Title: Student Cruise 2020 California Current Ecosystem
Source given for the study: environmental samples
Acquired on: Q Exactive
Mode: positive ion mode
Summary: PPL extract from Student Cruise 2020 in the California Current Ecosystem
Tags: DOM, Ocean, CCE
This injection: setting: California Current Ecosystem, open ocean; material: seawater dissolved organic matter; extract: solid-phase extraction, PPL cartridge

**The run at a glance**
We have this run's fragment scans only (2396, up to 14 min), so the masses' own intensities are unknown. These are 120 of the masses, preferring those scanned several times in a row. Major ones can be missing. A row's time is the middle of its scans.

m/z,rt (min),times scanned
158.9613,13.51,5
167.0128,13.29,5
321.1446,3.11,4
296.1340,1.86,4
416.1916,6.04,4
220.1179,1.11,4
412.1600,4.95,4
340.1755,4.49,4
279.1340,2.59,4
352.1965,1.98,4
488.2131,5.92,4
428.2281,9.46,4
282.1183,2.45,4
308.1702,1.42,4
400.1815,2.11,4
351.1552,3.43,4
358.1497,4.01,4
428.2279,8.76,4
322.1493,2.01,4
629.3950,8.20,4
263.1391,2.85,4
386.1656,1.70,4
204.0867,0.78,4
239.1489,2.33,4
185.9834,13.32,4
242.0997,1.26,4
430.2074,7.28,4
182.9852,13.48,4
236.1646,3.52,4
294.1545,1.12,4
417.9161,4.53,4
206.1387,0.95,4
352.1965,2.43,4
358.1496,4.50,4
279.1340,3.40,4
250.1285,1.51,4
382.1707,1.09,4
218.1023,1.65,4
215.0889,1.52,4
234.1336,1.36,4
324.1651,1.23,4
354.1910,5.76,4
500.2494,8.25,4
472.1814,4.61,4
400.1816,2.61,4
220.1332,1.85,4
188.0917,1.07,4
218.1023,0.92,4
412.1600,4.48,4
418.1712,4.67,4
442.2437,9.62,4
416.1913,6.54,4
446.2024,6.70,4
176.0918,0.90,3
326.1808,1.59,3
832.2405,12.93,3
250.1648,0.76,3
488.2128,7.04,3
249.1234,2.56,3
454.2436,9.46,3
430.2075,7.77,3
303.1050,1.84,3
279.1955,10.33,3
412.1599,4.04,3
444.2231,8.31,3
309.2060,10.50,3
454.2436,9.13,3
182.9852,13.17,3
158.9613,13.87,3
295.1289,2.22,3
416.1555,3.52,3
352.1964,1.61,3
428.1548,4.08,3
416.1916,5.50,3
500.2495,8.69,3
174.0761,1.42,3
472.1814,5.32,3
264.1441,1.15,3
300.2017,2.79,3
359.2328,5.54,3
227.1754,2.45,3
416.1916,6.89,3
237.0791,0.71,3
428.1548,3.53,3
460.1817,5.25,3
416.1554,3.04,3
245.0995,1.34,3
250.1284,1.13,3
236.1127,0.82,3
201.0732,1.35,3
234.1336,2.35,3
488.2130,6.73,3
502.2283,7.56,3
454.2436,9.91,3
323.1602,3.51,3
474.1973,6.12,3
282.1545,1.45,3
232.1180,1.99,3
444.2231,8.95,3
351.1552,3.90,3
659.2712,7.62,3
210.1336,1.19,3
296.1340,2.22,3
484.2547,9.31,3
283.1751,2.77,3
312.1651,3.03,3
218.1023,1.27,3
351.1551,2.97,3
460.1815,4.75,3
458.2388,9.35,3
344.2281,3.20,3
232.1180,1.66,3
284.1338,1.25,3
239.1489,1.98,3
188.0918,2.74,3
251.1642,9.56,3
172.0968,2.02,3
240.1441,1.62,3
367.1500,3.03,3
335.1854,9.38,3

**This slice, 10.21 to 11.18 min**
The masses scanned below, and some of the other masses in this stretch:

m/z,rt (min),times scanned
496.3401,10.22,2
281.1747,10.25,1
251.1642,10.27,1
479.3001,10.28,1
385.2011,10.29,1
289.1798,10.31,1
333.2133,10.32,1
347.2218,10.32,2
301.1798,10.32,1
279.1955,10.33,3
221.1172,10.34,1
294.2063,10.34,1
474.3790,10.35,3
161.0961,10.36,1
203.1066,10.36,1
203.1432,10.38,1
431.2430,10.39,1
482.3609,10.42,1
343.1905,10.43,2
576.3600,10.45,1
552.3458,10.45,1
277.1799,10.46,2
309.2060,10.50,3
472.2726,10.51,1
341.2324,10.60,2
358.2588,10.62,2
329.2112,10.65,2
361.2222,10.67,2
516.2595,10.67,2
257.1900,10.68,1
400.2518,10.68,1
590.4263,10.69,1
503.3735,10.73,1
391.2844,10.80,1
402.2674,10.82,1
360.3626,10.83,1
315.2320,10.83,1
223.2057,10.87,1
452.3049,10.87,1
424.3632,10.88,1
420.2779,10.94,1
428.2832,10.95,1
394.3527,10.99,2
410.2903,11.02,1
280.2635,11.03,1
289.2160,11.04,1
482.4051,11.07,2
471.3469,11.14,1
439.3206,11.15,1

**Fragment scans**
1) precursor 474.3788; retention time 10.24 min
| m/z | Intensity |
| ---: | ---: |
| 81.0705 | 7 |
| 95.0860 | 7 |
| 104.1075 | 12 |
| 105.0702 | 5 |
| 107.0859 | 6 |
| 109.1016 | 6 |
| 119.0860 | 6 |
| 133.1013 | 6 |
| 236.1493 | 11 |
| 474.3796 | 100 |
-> lyso-DGTS or lyso-DGTA betaine lipid; LDGTS 16:0; C26H51NO6; [M+H]+.
Assigned peaks:
  m/z 81.0705 C6H9+
  m/z 95.0860 C7H11+
  m/z 105.0702 C8H9+
  m/z 107.0859 C8H11+
  m/z 109.1016 C8H13+
  m/z 119.0860 C9H11+
  m/z 133.1013 C10H13+
  m/z 236.1493 C10H22NO5+
  m/z 474.3796 C26H52NO6+ precursor

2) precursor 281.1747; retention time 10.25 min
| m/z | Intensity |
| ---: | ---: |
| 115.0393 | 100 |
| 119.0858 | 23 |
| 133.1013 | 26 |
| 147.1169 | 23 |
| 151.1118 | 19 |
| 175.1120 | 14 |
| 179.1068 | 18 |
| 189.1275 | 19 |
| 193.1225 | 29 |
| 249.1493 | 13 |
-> The ion is C16H25O4+. Confidence 1.00.
Assigned peaks:
  m/z 115.0393 C5H7O3+
  m/z 119.0858 C9H11+
  m/z 133.1013 C10H13+
  m/z 147.1169 C11H15+
  m/z 151.1118 C10H15O+
  m/z 175.1120 C12H15O+
  m/z 179.1068 C11H15O2+
  m/z 189.1275 C13H17O+ loss of C3H8O3
  m/z 193.1225 C12H17O2+ loss of C4H8O2
  m/z 249.1493 C15H21O3+ loss of CH4O

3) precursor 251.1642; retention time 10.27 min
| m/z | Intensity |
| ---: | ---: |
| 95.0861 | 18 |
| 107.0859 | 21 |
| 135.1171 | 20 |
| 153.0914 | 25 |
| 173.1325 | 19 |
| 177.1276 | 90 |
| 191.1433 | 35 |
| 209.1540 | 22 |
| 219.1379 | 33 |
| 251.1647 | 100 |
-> The ion is C15H23O3+. Confidence 1.00.
Assigned peaks:
  m/z 95.0861 C7H11+
  m/z 107.0859 C8H11+
  m/z 135.1171 C10H15+
  m/z 153.0914 C9H13O2+ loss of C6H10O
  m/z 173.1325 C13H17+ loss of C2H6O3
  m/z 177.1276 C12H17O+ loss of C3H6O2
  m/z 191.1433 C13H19O+ loss of C2H4O2
  m/z 209.1540 C13H21O2+ loss of C2H2O
  m/z 219.1379 C14H19O2+ loss of CH4O
  m/z 251.1647 C15H23O3+ precursor

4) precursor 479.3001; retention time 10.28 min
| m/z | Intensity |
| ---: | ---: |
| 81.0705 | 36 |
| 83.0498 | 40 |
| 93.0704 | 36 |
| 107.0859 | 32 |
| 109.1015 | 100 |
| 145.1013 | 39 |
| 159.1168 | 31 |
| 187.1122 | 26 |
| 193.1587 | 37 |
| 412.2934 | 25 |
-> The ion is C27H43O7+. Confidence 1.00.
Assigned peaks:
  m/z 81.0705 C6H9+
  m/z 83.0498 C5H7O+
  m/z 93.0704 C7H9+
  m/z 107.0859 C8H11+
  m/z 109.1015 C8H13+
  m/z 145.1013 C11H13+
  m/z 159.1168 C12H15+
  m/z 187.1122 C13H15O+
  m/z 193.1587 C13H21O+

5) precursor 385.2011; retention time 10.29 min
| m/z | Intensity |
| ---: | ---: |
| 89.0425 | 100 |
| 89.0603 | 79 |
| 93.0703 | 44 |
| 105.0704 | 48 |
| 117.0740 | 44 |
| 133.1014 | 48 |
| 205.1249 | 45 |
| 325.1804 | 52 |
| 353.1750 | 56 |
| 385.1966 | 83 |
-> Precursor loses CH4O to 353.1750, C2H4O2 to 325.1804. Low-mass fragments fit 133.1014 C10H13+, 105.0704 C8H9+, 93.0703 C7H9+, 89.0603 C4H9O2+. Possible markers: 89.0603 (polyethylene glycol unit). Formula: undetermined. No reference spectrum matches.

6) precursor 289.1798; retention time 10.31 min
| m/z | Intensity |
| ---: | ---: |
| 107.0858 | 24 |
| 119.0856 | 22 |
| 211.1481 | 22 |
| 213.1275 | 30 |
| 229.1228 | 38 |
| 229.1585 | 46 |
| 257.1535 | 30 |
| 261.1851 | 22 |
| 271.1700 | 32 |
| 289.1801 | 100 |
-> The ion is C18H25O3+. Confidence 0.97.
Assigned peaks:
  m/z 107.0858 C8H11+
  m/z 119.0856 C9H11+
  m/z 211.1481 C16H19+ loss of C2H6O3
  m/z 213.1275 C15H17O+ loss of C3H8O2
  m/z 229.1228 C15H17O2+ loss of C3H8O
  m/z 229.1585 C16H21O+ loss of C2H4O2
  m/z 257.1535 C17H21O2+ loss of CH4O
  m/z 261.1851 C17H25O2+ loss of CO
  m/z 271.1700 C18H23O2+ loss of H2O
  m/z 289.1801 C18H25O3+ precursor

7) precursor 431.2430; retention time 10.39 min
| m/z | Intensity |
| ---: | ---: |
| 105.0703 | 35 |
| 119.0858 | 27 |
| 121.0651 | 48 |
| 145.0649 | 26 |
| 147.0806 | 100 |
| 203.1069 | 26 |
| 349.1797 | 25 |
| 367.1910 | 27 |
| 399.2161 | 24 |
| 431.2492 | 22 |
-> The ion is C25H35O6+. Confidence 1.00.
Assigned peaks:
  m/z 105.0703 C8H9+
  m/z 119.0858 C9H11+
  m/z 121.0651 C8H9O+
  m/z 145.0649 C10H9O+
  m/z 147.0806 C10H11O+
  m/z 203.1069 C13H15O2+
  m/z 367.1910 C23H27O4+
  m/z 431.2492 C25H35O6+ precursor

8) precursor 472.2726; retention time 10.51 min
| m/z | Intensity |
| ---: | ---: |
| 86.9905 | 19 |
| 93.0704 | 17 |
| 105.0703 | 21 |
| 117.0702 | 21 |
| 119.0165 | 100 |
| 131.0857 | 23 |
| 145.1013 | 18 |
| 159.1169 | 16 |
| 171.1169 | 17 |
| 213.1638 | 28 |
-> Ion C24H42NO6S+, likely [M+NH4]+ of C24H38O6S; structure open. Confidence 0.90.
Assigned peaks:
  m/z 86.9905 C3H3OS+
  m/z 93.0704 C7H9+
  m/z 105.0703 C8H9+
  m/z 117.0702 C9H9+
  m/z 119.0165 C4H7O2S+
  m/z 131.0857 C10H11+
  m/z 145.1013 C11H13+
  m/z 159.1169 C12H15+
  m/z 171.1169 C13H15+
  m/z 213.1638 C16H21+

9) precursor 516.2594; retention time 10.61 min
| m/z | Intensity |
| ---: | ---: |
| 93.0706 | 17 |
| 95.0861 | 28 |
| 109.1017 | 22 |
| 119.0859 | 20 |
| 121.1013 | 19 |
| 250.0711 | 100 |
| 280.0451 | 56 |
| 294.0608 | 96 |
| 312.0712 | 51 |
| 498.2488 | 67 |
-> The ion is C28H38NO8+. Confidence 0.98.
Assigned peaks:
  m/z 93.0706 C7H9+
  m/z 95.0861 C7H11+
  m/z 109.1017 C8H13+
  m/z 119.0859 C9H11+
  m/z 121.1013 C9H13+
  m/z 250.0711 C12H12NO5+
  m/z 280.0451 C12H10NO7+
  m/z 498.2488 C28H36NO7+ loss of H2O

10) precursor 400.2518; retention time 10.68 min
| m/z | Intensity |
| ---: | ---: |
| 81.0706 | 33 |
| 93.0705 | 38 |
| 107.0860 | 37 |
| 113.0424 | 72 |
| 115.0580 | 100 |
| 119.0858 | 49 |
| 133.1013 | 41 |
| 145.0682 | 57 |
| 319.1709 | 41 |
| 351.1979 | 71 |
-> Best ion formula, uncertain: C21H38NO4S+. Confidence 0.56.
Assigned peaks:
  m/z 81.0706 C6H9+
  m/z 93.0705 C7H9+
  m/z 107.0860 C8H11+
  m/z 113.0424 C6H9S+
  m/z 115.0580 C6H11S+
  m/z 119.0858 C9H11+
  m/z 133.1013 C10H13+
  m/z 145.0682 C7H13OS+

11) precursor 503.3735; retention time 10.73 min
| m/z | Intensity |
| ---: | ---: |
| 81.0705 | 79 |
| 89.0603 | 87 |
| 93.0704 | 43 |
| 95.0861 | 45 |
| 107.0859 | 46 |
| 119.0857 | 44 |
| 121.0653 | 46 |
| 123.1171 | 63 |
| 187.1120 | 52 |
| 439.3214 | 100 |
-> Low-mass fragments fit 123.1171 C9H15+, 121.0653 C8H9O+, 119.0857 C9H11+, 107.0859 C8H11+, 95.0861 C7H11+, 93.0704 C7H9+, 89.0603 C4H9O2+, 81.0705 C6H9+. Possible markers: 89.0603 (polyethylene glycol unit). Formula: undetermined. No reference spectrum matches.

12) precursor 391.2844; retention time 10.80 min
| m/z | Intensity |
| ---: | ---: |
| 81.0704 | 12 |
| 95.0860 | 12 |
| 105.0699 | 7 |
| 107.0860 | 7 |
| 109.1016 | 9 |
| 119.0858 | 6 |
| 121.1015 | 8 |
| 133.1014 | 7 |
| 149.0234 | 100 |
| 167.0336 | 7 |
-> The ion is C24H39O4+. Confidence 1.00.
Assigned peaks:
  m/z 81.0704 C6H9+
  m/z 95.0860 C7H11+
  m/z 105.0699 C8H9+
  m/z 107.0860 C8H11+
  m/z 109.1016 C8H13+
  m/z 119.0858 C9H11+
  m/z 121.1015 C9H13+
  m/z 133.1014 C10H13+
  m/z 149.0234 C8H5O3+
  m/z 167.0336 C8H7O4+

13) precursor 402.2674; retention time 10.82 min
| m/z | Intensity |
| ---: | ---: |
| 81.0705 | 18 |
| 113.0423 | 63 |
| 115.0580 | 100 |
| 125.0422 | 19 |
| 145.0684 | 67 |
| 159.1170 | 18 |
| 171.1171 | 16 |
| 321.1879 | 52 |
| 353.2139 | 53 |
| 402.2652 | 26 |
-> Ion C21H40NO4S+, likely [M+NH4]+ of C21H36O4S; structure open. Confidence 0.92.
Assigned peaks:
  m/z 81.0705 C6H9+
  m/z 113.0423 C6H9S+
  m/z 115.0580 C6H11S+
  m/z 125.0422 C7H9S+
  m/z 145.0684 C7H13OS+
  m/z 159.1170 C12H15+
  m/z 171.1171 C13H15+
  m/z 402.2652 C21H40NO4S+ precursor

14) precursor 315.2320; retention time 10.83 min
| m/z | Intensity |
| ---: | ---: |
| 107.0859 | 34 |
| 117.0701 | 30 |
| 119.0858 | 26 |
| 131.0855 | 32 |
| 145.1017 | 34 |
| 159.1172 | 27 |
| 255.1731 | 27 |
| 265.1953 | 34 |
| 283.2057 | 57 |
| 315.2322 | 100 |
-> The ion is C21H31O2+. Confidence 1.00.
Assigned peaks:
  m/z 107.0859 C8H11+
  m/z 117.0701 C9H9+
  m/z 119.0858 C9H11+
  m/z 131.0855 C10H11+
  m/z 145.1017 C11H13+
  m/z 159.1172 C12H15+
  m/z 265.1953 C20H25+
  m/z 283.2057 C20H27O+ loss of CH4O
  m/z 315.2322 C21H31O2+ precursor

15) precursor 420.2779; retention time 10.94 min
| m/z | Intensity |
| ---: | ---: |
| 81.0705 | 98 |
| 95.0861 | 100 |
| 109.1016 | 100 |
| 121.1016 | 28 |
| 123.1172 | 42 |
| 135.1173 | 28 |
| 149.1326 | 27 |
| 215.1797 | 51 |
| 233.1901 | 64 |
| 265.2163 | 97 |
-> Ion C21H42NO5S+, likely [M+NH4]+ of C21H38O5S; structure open. Confidence 0.90.
Assigned peaks:
  m/z 81.0705 C6H9+
  m/z 95.0861 C7H11+
  m/z 109.1016 C8H13+
  m/z 121.1016 C9H13+
  m/z 123.1172 C9H15+
  m/z 135.1173 C10H15+
  m/z 149.1326 C11H17+
  m/z 215.1797 C16H23+
  m/z 265.2163 C17H29O2+

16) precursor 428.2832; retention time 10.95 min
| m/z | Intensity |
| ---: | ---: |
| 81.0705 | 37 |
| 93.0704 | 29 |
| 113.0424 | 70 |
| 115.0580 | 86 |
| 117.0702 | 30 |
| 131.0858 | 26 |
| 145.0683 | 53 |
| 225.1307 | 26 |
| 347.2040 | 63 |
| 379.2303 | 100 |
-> Ion C23H42NO4S+, likely [M+NH4]+ of C23H38O4S; structure open. Confidence 0.95.
Assigned peaks:
  m/z 81.0705 C6H9+
  m/z 93.0704 C7H9+
  m/z 113.0424 C6H9S+
  m/z 115.0580 C6H11S+
  m/z 117.0702 C9H9+
  m/z 131.0858 C10H11+
  m/z 145.0683 C7H13OS+
  m/z 225.1307 C13H21OS+
  m/z 347.2040 C21H31O2S+
  m/z 379.2303 C22H35O3S+

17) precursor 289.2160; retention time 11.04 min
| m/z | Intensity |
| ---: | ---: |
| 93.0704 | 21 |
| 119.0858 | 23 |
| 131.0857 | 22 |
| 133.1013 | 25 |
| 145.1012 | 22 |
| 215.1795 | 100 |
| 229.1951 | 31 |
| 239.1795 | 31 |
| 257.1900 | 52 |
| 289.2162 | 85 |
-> The ion is C19H29O2+. Confidence 1.00.
Assigned peaks:
  m/z 93.0704 C7H9+
  m/z 119.0858 C9H11+
  m/z 131.0857 C10H11+
  m/z 133.1013 C10H13+
  m/z 145.1012 C11H13+
  m/z 215.1795 C16H23+ loss of C3H6O2
  m/z 229.1951 C17H25+ loss of C2H4O2
  m/z 239.1795 C18H23+
  m/z 257.1900 C18H25O+ loss of CH4O
  m/z 289.2162 C19H29O2+ precursor

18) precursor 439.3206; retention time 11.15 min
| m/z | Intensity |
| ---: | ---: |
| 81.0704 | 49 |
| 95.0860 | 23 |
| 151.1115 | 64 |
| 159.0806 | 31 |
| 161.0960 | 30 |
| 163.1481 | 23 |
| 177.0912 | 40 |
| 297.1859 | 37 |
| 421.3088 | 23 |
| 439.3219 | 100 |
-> The ion is C29H43O3+. Confidence 0.99.
Assigned peaks:
  m/z 81.0704 C6H9+
  m/z 95.0860 C7H11+
  m/z 151.1115 C10H15O+
  m/z 159.0806 C11H11O+
  m/z 161.0960 C11H13O+
  m/z 163.1481 C12H19+
  m/z 177.0912 C11H13O2+
  m/z 297.1859 C20H25O2+
  m/z 439.3219 C29H43O3+ precursor

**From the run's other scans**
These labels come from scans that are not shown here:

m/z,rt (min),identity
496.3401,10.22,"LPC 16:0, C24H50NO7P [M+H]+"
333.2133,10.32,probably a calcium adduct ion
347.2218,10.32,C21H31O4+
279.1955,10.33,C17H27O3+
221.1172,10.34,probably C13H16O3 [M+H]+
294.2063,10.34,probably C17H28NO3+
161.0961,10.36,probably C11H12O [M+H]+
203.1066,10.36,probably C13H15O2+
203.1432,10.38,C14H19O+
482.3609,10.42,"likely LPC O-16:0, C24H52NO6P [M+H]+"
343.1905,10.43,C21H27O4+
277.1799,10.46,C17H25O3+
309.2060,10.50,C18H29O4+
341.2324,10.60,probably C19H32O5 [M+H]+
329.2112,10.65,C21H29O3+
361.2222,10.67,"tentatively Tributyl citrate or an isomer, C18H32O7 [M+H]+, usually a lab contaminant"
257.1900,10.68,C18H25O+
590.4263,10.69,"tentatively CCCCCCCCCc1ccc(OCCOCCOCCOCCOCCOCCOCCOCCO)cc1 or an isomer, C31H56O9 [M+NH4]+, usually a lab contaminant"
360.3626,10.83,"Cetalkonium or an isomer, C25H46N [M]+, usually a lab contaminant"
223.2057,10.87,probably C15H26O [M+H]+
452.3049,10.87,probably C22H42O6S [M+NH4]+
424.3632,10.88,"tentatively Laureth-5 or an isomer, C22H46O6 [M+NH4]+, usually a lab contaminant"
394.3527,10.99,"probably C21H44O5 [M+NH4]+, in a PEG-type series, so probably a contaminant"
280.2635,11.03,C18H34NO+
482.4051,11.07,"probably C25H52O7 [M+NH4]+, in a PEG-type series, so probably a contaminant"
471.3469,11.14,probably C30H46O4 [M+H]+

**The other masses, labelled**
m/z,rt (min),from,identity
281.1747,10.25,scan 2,C16H25O4+
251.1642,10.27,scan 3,C15H23O3+
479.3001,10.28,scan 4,C27H43O7+
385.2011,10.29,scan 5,no label
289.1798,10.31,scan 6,C18H25O3+
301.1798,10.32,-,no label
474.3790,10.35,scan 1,"LDGTS 16:0, C26H51NO6 [M+H]+"
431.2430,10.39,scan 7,C25H35O6+
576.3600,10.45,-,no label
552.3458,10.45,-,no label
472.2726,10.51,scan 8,probably C24H38O6S [M+NH4]+
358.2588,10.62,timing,probably [M+NH4]+ of the molecule that gives 341.2324 (C19H32O5)
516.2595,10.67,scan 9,C28H38NO8+
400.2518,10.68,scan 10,tentatively C21H38NO4S+
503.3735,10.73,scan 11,no label
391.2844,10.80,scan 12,C24H39O4+
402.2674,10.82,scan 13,probably C21H36O4S [M+NH4]+
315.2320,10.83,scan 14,C21H31O2+
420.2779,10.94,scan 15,probably C21H38O5S [M+NH4]+
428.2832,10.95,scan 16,probably C23H38O4S [M+NH4]+
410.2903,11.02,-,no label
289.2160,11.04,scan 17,C19H29O2+
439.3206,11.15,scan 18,C29H43O3+

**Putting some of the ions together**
- At 10.60 min, 2 masses probably come from one molecule, C19H32O5: 341.2324 [M+H]+ and 358.2588 [M+NH4]+.